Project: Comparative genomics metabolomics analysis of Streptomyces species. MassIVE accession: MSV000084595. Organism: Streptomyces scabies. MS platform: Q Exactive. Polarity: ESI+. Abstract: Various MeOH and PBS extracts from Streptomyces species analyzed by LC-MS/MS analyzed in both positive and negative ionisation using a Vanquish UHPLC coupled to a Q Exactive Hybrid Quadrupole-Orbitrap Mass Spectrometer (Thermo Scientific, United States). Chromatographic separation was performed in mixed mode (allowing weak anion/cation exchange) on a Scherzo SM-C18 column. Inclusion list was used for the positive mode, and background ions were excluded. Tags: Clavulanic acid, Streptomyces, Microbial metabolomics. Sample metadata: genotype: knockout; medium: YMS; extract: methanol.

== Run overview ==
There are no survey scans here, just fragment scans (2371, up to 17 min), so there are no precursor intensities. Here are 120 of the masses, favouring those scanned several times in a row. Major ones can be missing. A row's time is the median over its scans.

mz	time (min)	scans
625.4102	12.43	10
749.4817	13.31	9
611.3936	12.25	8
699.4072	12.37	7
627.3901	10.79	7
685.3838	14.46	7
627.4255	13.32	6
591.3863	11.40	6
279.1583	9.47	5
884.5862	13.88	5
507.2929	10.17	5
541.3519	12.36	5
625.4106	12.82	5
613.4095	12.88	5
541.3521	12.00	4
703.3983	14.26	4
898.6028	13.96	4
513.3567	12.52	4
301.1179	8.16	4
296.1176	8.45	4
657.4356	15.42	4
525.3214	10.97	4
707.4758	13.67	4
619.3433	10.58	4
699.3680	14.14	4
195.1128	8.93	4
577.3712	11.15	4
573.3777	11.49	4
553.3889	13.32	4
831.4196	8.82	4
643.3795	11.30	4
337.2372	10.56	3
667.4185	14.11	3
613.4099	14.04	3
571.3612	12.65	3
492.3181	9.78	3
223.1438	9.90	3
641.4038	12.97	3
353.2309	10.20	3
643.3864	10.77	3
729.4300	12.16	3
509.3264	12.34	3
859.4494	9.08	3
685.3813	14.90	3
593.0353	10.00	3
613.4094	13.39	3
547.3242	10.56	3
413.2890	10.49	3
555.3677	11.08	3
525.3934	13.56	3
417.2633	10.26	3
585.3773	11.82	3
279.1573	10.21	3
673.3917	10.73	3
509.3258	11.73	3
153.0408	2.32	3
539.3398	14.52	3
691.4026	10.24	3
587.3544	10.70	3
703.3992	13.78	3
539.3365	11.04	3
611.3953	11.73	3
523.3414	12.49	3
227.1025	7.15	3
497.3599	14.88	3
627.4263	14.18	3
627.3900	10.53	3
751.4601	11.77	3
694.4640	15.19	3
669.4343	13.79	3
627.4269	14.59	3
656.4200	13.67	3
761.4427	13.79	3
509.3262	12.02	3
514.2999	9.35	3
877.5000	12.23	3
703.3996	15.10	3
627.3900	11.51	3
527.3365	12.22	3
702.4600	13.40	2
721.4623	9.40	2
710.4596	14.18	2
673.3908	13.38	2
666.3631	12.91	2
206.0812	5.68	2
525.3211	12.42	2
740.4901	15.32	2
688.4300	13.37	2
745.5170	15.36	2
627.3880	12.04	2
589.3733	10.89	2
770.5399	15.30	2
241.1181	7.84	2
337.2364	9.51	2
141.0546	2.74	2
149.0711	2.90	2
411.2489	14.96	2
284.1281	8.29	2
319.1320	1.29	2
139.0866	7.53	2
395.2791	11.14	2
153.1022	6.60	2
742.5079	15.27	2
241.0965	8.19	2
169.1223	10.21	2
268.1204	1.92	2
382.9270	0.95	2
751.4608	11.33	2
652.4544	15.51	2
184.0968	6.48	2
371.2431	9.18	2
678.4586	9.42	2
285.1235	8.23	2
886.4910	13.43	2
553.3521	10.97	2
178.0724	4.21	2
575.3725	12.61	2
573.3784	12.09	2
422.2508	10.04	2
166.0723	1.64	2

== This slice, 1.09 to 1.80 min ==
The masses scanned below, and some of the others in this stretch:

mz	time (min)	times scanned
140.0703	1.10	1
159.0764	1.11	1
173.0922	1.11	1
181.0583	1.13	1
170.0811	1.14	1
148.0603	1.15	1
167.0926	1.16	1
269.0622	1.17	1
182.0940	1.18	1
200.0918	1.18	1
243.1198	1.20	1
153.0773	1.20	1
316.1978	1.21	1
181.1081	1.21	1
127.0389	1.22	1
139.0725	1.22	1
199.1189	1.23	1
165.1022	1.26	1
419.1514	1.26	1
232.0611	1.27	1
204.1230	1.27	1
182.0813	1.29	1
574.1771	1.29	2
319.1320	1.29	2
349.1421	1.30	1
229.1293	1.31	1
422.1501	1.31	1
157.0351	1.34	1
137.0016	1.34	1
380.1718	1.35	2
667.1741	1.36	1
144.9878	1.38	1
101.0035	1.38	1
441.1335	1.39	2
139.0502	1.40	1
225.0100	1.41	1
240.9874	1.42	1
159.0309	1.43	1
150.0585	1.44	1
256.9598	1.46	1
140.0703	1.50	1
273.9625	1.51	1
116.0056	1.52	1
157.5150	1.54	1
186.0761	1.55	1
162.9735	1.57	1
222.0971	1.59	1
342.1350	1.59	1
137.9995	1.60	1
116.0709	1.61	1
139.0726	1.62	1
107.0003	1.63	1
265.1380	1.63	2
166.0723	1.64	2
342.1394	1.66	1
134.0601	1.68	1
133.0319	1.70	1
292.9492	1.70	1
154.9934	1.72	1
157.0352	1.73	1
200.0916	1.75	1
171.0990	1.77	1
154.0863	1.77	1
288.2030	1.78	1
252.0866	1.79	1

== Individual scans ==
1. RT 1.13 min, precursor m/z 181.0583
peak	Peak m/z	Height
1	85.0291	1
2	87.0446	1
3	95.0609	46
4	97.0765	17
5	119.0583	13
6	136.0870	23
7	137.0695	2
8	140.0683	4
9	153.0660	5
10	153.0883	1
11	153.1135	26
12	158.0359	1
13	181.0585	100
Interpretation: [M+Na]+ of C6H10N2O3, probably 5-hydroxyectoine, CC1=NC(C(=O)O)C(O)CN1. Estimated probability 0.86. Likely class: Carboxylic acids and derivatives. Another ion of the same compound would help confirm this.
Annotated peaks:
181.0585 = C6H10N2NaO3+ (precursor)
137.0695 = C5H10N2NaO+ (loss of CO2)
119.0583 = C5H8N2Na+ (loss of CH2O3)
97.0765 = C5H9N2+ (loss of CHNaO3)
95.0609 = C5H7N2+ (loss of CH3NaO3)

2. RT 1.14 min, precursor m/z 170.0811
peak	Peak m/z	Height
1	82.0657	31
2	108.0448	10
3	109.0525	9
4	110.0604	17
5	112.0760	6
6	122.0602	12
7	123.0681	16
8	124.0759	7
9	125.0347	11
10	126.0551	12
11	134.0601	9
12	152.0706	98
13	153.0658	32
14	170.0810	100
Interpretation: Ion C8H12NO3+, likely [M+H]+ of C8H11NO3; structure open. Estimated probability 0.77.
Annotated peaks:
170.0810 = C8H12NO3+ (precursor)
152.0706 = C8H10NO2+ (loss of H2O)
134.0601 = C8H8NO+ (loss of 2 H2O)
126.0551 = C6H8NO2+ (loss of C2H4O)
124.0759 = C7H10NO+ (loss of CH2O2)
123.0681 = C7H9NO+•
122.0602 = C7H8NO+ (loss of CH4O2)
112.0760 = C6H10NO+ (loss of C2H2O2)
110.0604 = C6H8NO+ (loss of C2H4O2)
108.0448 = C6H6NO+ (loss of C2H6O2)
82.0657 = C5H8N+ (loss of C3H4O3)

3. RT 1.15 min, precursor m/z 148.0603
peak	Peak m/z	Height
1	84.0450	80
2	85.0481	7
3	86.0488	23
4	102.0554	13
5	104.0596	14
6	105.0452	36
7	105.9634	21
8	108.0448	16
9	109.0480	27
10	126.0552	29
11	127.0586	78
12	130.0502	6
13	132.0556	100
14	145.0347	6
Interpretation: Best ion formula, uncertain: C5H10NO4+. Some main peaks are unassigned, so the spectrum may be mixed.

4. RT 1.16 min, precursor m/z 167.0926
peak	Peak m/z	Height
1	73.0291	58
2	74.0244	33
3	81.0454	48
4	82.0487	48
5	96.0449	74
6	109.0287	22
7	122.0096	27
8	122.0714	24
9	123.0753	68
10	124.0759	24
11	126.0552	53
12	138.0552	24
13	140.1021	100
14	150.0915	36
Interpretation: Best ion formula, uncertain: C7H11N4O+. Another ion of the same compound would help confirm this. Some main peaks are unassigned, so the spectrum may be mixed.

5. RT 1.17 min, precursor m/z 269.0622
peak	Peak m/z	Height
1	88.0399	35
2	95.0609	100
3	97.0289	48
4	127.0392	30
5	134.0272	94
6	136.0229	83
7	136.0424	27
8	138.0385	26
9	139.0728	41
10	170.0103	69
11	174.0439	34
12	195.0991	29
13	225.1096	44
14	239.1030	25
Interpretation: Tentatively CNC(CSSCC(NC)C(=O)O)C(=O)O (C8H16N2O4S2, [M+H]+). Estimated probability 0.56. Likely class: Carboxylic acids and derivatives. A better scan would help confirm this.
Candidates for C8H16N2O4S2 [M+H]+, with the chance of each:
CNC(CSSCC(NC)C(=O)O)C(=O)O 56%
other 44%
Annotated peaks:
170.0103 = C7H8NS2+
136.0424 = C4H10NO2S+ (loss of C4H7NO2S)
134.0272 = C4H8NO2S+ (loss of C4H9NO2S)
127.0392 = C6H7O3+
97.0289 = C5H5O2+
95.0609 = C5H7N2+
88.0399 = C3H6NO2+ (loss of C5H11NO2S2)

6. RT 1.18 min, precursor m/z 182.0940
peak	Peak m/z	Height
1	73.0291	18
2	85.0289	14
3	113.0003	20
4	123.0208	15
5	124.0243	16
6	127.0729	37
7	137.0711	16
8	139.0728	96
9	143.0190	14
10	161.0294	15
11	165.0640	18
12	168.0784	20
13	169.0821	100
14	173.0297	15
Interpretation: Neutral losses: C3H9N to 123.0208. Low-mass fragments fit 137.0711 C7H9N2O+, 85.0289 C4H5O2+.

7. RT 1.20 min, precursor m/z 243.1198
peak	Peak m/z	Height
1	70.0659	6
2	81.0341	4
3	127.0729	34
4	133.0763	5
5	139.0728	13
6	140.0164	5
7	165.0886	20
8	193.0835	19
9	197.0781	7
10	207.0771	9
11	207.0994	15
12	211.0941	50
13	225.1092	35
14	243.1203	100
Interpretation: Neutral losses: H2O to 225.1092, CH4O to 211.0941, 2 H2O to 207.0994, C2H6O to 197.0781.

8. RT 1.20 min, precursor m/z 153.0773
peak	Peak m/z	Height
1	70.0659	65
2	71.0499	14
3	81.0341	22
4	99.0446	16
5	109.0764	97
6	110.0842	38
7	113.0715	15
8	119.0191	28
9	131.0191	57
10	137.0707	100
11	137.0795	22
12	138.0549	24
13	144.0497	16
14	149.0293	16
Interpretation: Best ion formula, uncertain: C6H9N4O+. Some main peaks are unassigned, so the spectrum may be mixed.

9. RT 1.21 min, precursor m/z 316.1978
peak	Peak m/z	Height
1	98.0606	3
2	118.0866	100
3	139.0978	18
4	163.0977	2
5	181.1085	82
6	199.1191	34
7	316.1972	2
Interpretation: Best formula C13H25N5O4 as [M+H]+; not identified further.
Annotated peaks:
316.1972 = C13H26N5O4+ (precursor)
199.1191 = C8H15N4O2+ (loss of C5H11NO2)
181.1085 = C8H13N4O+ (loss of C5H13NO3)
139.0978 = C6H11N4+ (loss of C7H15NO4)
118.0866 = C5H12NO2+ (loss of C8H14N4O2)

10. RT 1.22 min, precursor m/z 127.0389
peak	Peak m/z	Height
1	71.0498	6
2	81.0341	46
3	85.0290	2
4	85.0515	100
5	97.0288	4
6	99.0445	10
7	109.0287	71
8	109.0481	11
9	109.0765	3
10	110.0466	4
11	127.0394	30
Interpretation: The ion is C6H7O3+. Estimated probability 1.00. Likely class: Phenols.
Annotated peaks:
127.0394 = C6H7O3+ (precursor)
109.0287 = C6H5O2+ (loss of H2O)
99.0445 = C5H7O2+ (loss of CO)
97.0288 = C5H5O2+ (loss of CH2O)
81.0341 = C5H5O+ (loss of CH2O2)
71.0498 = C4H7O+ (loss of C2O2)

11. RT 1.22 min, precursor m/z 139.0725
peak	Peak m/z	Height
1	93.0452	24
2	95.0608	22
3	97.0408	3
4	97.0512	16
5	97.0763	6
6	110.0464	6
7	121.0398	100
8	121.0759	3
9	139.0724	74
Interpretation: Best ion formula, uncertain: C4H7N6+.

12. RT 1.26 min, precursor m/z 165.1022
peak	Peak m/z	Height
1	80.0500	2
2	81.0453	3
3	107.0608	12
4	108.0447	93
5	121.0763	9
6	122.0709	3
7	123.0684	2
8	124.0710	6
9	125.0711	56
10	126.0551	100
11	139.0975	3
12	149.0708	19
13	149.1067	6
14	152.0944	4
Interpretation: Ion C9H13N2O+, likely [M+H]+ of C9H12N2O; structure open. Estimated probability 0.81.
Annotated peaks:
149.0708 = C8H9N2O+ (loss of CH4)
125.0711 = C6H9N2O+ (loss of C3H4)
121.0763 = C7H9N2+ (loss of C2H4O)
108.0447 = C6H6NO+ (loss of C3H7N)
107.0608 = C6H7N2+ (loss of C3H6O)

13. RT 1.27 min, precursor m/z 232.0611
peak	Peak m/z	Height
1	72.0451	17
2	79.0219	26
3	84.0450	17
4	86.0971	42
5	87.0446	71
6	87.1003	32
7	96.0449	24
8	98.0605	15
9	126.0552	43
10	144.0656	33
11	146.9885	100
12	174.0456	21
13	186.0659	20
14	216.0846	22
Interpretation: Best structure, with high confidence: 3[N-Morpholino]propane sulfonic acid, O=S(=O)(O)CCCN1CCOCC1 (C7H15NO4S, [M+Na]+). A better scan would help confirm this. Estimated probability 0.90.
Candidates for C7H15NO4S [M+Na]+, with the chance of each:
3[N-Morpholino]propane sulfonic acid, O=S(=O)(O)CCCN1CCOCC1 90%
other 10%
Annotated peaks:
144.0656 = C6H10NO3+
126.0552 = C6H8NO2+
98.0605 = C5H8NO+
96.0449 = C5H6NO+
87.0446 = C4H7O2+ (loss of C3H8NNaO2S)
86.0971 = C5H12N+ (loss of C2H3NaO4S)
84.0450 = C4H6NO+
79.0219 = C2H7OS+ (loss of C5H8NNaO3)
72.0451 = C3H6NO+ (loss of C4H9NaO3S)

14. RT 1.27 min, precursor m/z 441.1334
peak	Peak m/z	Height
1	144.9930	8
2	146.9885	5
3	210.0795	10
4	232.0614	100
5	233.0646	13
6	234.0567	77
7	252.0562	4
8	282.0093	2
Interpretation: Best ion formula, uncertain: C14H30N2NaO8S2+. Estimated probability 0.86. Likely class: Oxazinanes.
Annotated peaks:
210.0795 = C7H16NO4S+
144.9930 = C3H6NaO3S+

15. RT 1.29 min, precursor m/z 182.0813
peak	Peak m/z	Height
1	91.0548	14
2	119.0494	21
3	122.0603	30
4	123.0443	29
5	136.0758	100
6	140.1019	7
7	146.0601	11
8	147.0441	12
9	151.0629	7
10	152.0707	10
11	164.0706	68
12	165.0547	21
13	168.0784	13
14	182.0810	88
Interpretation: [M+H]+ of C9H11NO3, probably Tyrosine, NC(Cc1ccc(O)cc1)C(=O)O. Estimated probability 0.75.
Candidates for C9H11NO3 [M+H]+, with the chance of each:
Tyrosine, NC(Cc1ccc(O)cc1)C(=O)O 75%
other 25%
Annotated peaks:
182.0810 = C9H12NO3+ (precursor)
165.0547 = C9H9O3+ (loss of NH3)
164.0706 = C9H10NO2+ (loss of H2O)
152.0707 = C8H10NO2+ (loss of CH2O)
147.0441 = C9H7O2+ (loss of H2O + NH3)
146.0601 = C9H8NO+ (loss of 2 H2O)
136.0758 = C8H10NO+ tyrosine immonium
123.0443 = C7H7O2+ (loss of C2H5NO)
122.0603 = C7H8NO+ (loss of C2H4O2)
119.0494 = C8H7O+ (loss of CH5NO2)
91.0548 = C7H7+ benzyl/tropylium

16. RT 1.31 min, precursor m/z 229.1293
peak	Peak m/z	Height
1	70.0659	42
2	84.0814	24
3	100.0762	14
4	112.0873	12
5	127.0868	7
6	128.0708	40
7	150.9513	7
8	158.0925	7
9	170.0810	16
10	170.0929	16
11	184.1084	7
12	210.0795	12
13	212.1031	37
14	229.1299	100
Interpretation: Ion C9H17N4O3+, likely [M+H]+ of C9H16N4O3; structure open. Estimated probability 0.77. Likely class: Carboxylic acids and derivatives.
Annotated peaks:
229.1299 = C9H17N4O3+ (precursor)
212.1031 = C9H14N3O3+ (loss of NH3)
184.1084 = C8H14N3O2+ (loss of CH3NO)
170.0929 = C7H12N3O2+ (loss of C2H5NO)
170.0810 = C8H12NO3+ (loss of CH5N3)
158.0925 = C6H12N3O2+ (loss of C3H5NO)
128.0708 = C6H10NO2+ (loss of C3H7N3O)
127.0868 = C6H11N2O+ (loss of C3H6N2O2)
112.0873 = C5H10N3+ (loss of C4H7NO3)
100.0762 = C5H10NO+ (loss of C4H7N3O2)
84.0814 = C5H10N+ (loss of C4H7N3O3)
70.0659 = C4H8N+ (loss of C5H9N3O3)

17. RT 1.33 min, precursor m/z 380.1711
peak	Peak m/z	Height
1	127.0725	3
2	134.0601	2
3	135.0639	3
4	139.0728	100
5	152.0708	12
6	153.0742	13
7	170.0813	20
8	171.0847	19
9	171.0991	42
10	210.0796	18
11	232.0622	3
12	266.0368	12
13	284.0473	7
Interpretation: Low-mass fragments fit 170.0813 C8H12NO3+, 152.0708 C8H10NO2+.

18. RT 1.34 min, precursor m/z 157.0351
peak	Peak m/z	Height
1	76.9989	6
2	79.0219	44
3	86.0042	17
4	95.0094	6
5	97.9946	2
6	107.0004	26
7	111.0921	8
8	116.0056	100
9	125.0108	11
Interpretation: Best ion formula, uncertain: C4H13O2S2+. This spectrum alone may not be enough to confirm it. Some main peaks are unassigned, so the spectrum may be mixed.

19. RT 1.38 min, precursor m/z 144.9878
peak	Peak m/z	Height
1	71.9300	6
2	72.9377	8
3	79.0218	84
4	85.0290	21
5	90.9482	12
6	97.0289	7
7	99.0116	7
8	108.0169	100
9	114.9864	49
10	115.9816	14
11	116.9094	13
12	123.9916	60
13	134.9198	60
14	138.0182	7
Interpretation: Unknown.

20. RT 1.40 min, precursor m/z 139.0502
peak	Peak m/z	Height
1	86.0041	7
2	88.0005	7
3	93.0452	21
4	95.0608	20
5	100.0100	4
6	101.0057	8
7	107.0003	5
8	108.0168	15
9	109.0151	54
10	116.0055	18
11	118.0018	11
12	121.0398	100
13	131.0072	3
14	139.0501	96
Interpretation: Ion C6H7N2O2+, likely [M+H]+ of C6H6N2O2; structure open. Estimated probability 1.00.
Candidates for C6H6N2O2 [M+H]+, with the chance of each:
Urocanic acid, O=C(O)C=Cc1cnc[nH]1 25%
2-aminonicotinic acid, Nc1ncccc1C(=O)O 18%
4-aminonicotinic acid, Nc1ccncc1C(=O)O 7%
other 50%
Annotated peaks:
139.0501 = C6H7N2O2+ (precursor)
121.0398 = C6H5N2O+ (loss of H2O)
109.0151 = C5H3NO2+•
95.0608 = C5H7N2+ (loss of CO2)
93.0452 = C5H5N2+ (loss of CH2O2)

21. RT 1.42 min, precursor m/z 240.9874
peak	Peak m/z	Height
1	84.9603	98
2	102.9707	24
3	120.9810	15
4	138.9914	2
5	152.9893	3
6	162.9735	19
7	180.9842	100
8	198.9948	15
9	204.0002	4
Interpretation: Likely inorganic or metal-containing ion. Estimated probability 0.80.

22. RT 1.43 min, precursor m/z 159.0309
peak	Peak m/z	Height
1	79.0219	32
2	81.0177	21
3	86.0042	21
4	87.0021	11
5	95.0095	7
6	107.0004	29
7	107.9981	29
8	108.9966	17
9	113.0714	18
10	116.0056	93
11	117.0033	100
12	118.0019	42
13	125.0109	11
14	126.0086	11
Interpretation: No confident match or formula.

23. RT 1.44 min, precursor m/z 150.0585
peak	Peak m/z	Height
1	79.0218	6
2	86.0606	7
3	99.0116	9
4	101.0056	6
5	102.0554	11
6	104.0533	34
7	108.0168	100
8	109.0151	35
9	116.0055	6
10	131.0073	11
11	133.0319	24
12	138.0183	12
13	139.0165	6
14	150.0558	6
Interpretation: The ion is C5H12NO2S+. Some main peaks are unassigned, so the spectrum may be mixed.

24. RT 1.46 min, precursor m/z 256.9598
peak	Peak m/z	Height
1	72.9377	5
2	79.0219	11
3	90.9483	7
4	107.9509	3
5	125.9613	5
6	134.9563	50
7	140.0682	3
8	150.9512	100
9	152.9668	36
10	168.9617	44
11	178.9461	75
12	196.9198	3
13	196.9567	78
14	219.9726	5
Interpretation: Likely inorganic or metal-containing ion. Estimated probability 0.80.

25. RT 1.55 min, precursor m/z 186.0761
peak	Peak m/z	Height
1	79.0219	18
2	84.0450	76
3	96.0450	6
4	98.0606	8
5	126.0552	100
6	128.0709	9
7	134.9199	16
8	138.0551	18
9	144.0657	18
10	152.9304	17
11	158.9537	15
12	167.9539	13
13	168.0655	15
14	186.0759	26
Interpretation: The ion is C8H12NO4+. Estimated probability 1.00.
Annotated peaks:
186.0759 = C8H12NO4+ (precursor)
168.0655 = C8H10NO3+ (loss of H2O)
144.0657 = C6H10NO3+ (loss of C2H2O)
138.0551 = C7H8NO2+ (loss of CH4O2)
128.0709 = C6H10NO2+ (loss of C2H2O2)
126.0552 = C6H8NO2+ (loss of C2H4O2)
98.0606 = C5H8NO+ (loss of C3H4O3)
96.0450 = C5H6NO+ (loss of C3H6O3)
84.0450 = C4H6NO+ (loss of C4H6O3)

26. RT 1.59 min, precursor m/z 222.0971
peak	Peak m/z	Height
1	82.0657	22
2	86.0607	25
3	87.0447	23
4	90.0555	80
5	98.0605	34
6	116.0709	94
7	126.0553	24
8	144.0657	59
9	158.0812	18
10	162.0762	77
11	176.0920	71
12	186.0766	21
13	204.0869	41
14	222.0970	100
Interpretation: Ion C8H16NO6+, likely [M+H]+ of C8H15NO6; structure open. Estimated probability 1.00. Likely class: Carboxylic acids and derivatives.
Annotated peaks:
222.0970 = C8H16NO6+ (precursor)
204.0869 = C8H14NO5+ (loss of H2O)
186.0766 = C8H12NO4+ (loss of 2 H2O)
176.0920 = C7H14NO4+ (loss of CH2O2)
162.0762 = C6H12NO4+ (loss of C2H4O2)
158.0812 = C7H12NO3+ (loss of CH2O2 + H2O)
144.0657 = C6H10NO3+ (loss of C2H6O3)
126.0553 = C6H8NO2+
116.0709 = C5H10NO2+ (loss of C3H6O4)
98.0605 = C5H8NO+ (loss of C3H8O5)
90.0555 = C3H8NO2+ (loss of C5H8O4)
87.0447 = C4H7O2+ (loss of C4H9NO4)
86.0607 = C4H8NO+ (loss of C4H8O5)
82.0657 = C5H8N+ (loss of C3H8O6)

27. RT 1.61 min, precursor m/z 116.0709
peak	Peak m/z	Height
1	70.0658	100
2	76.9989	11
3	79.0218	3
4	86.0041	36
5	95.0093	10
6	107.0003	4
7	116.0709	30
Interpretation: Ion C5H10NO2+, likely [M+H]+ of C5H9NO2; structure open. Estimated probability 0.91. Likely class: Carboxylic acids and derivatives.
Candidates for C5H9NO2 [M+H]+, with the chance of each:
Proline, O=C(O)C1CCCN1 26%
2-(prop-1-enylamino)acetic acid, CC=CNCC(=O)O 4%
other 70%
Annotated peaks:
116.0709 = C5H10NO2+ (precursor)
70.0658 = C4H8N+ (loss of CH2O2)

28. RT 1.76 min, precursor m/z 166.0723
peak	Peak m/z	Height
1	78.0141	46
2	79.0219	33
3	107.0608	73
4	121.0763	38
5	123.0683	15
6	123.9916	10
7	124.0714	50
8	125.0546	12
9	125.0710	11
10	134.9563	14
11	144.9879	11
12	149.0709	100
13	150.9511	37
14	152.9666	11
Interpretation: Best ion formula, uncertain: C6H8N5O+. A better scan would help confirm this. Some main peaks are unassigned, so the spectrum may be mixed.

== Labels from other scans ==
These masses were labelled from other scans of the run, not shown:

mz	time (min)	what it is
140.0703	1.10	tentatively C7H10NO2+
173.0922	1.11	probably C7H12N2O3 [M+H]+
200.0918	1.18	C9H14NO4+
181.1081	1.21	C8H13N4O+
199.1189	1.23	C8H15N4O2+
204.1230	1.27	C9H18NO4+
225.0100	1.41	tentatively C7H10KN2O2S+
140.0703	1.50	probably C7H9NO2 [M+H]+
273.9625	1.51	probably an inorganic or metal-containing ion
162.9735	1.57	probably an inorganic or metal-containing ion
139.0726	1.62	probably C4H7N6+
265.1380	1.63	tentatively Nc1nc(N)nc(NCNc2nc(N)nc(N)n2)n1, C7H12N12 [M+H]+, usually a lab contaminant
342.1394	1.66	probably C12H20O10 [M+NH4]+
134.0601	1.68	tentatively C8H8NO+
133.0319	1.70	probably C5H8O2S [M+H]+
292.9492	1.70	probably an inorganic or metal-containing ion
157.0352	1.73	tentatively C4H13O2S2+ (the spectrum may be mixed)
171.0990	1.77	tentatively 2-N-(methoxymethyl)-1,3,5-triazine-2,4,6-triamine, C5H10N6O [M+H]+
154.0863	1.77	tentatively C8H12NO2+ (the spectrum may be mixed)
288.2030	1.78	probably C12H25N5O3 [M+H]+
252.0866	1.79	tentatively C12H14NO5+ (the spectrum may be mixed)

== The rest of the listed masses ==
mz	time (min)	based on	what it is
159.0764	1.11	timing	probably [M+H]+ of the molecule that gives 181.0583 (likely 5-hydroxyectoine)
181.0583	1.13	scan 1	likely 5-hydroxyectoine, C6H10N2O3 [M+Na]+
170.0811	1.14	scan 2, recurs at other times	probably C8H11NO3 [M+H]+ (perhaps background, or a peak's tail)
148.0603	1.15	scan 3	tentatively C5H10NO4+ (the spectrum may be mixed)
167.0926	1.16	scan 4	tentatively C7H11N4O+ (the spectrum may be mixed)
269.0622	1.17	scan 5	tentatively CNC(CSSCC(NC)C(=O)O)C(=O)O, C8H16N2O4S2 [M+H]+
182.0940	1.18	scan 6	unknown
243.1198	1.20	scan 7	unknown
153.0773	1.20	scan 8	tentatively C6H9N4O+ (the spectrum may be mixed)
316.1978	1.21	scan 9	probably C13H25N5O4 [M+H]+
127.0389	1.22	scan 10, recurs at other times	C6H7O3+ (perhaps background, or a peak's tail)
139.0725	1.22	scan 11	tentatively C4H7N6+
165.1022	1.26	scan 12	probably C9H12N2O [M+H]+
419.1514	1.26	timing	probably [2M+H]+ of the molecule that gives 232.0611 (likely 3[N-Morpholino]propane sulfonic acid), usually a lab contaminant
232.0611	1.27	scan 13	likely 3[N-Morpholino]propane sulfonic acid, C7H15NO4S [M+Na]+, usually a lab contaminant
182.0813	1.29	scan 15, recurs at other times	likely Tyrosine, C9H11NO3 [M+H]+ (perhaps background, or a peak's tail)
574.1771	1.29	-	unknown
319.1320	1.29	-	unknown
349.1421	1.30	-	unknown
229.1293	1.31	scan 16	probably C9H16N4O3 [M+H]+
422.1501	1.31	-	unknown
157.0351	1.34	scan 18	tentatively C4H13O2S2+ (the spectrum may be mixed)
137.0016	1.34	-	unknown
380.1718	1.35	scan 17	unknown
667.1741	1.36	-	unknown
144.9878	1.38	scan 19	unknown
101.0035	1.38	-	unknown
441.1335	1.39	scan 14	tentatively C14H30N2NaO8S2+
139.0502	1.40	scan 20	probably C6H6N2O2 [M+H]+
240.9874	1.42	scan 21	probably an inorganic or metal-containing ion
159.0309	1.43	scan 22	unknown
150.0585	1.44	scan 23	probably C5H12NO2S+ (the spectrum may be mixed)
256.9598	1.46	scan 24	probably an inorganic or metal-containing ion
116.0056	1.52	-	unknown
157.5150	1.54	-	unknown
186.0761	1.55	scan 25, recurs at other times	C8H12NO4+ (perhaps background, or a peak's tail)
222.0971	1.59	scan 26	probably C8H15NO6 [M+H]+
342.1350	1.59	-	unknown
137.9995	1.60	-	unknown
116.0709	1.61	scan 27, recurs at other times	probably C5H9NO2 [M+H]+ (perhaps background, or a peak's tail)
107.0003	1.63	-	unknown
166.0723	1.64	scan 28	tentatively C6H8N5O+ (the spectrum may be mixed)
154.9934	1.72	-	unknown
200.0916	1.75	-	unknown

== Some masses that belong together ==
- At 1.13 min, 2 masses probably come from one molecule, likely 5-hydroxyectoine (C6H10N2O3): 181.0583 [M+Na]+ and 159.0764 [M+H]+.
- At 1.27 min, 2 masses probably come from one molecule, likely 3[N-Morpholino]propane sulfonic acid (C7H15NO4S), usually a lab contaminant: 232.0611 [M+Na]+ and 419.1514 [2M+H]+.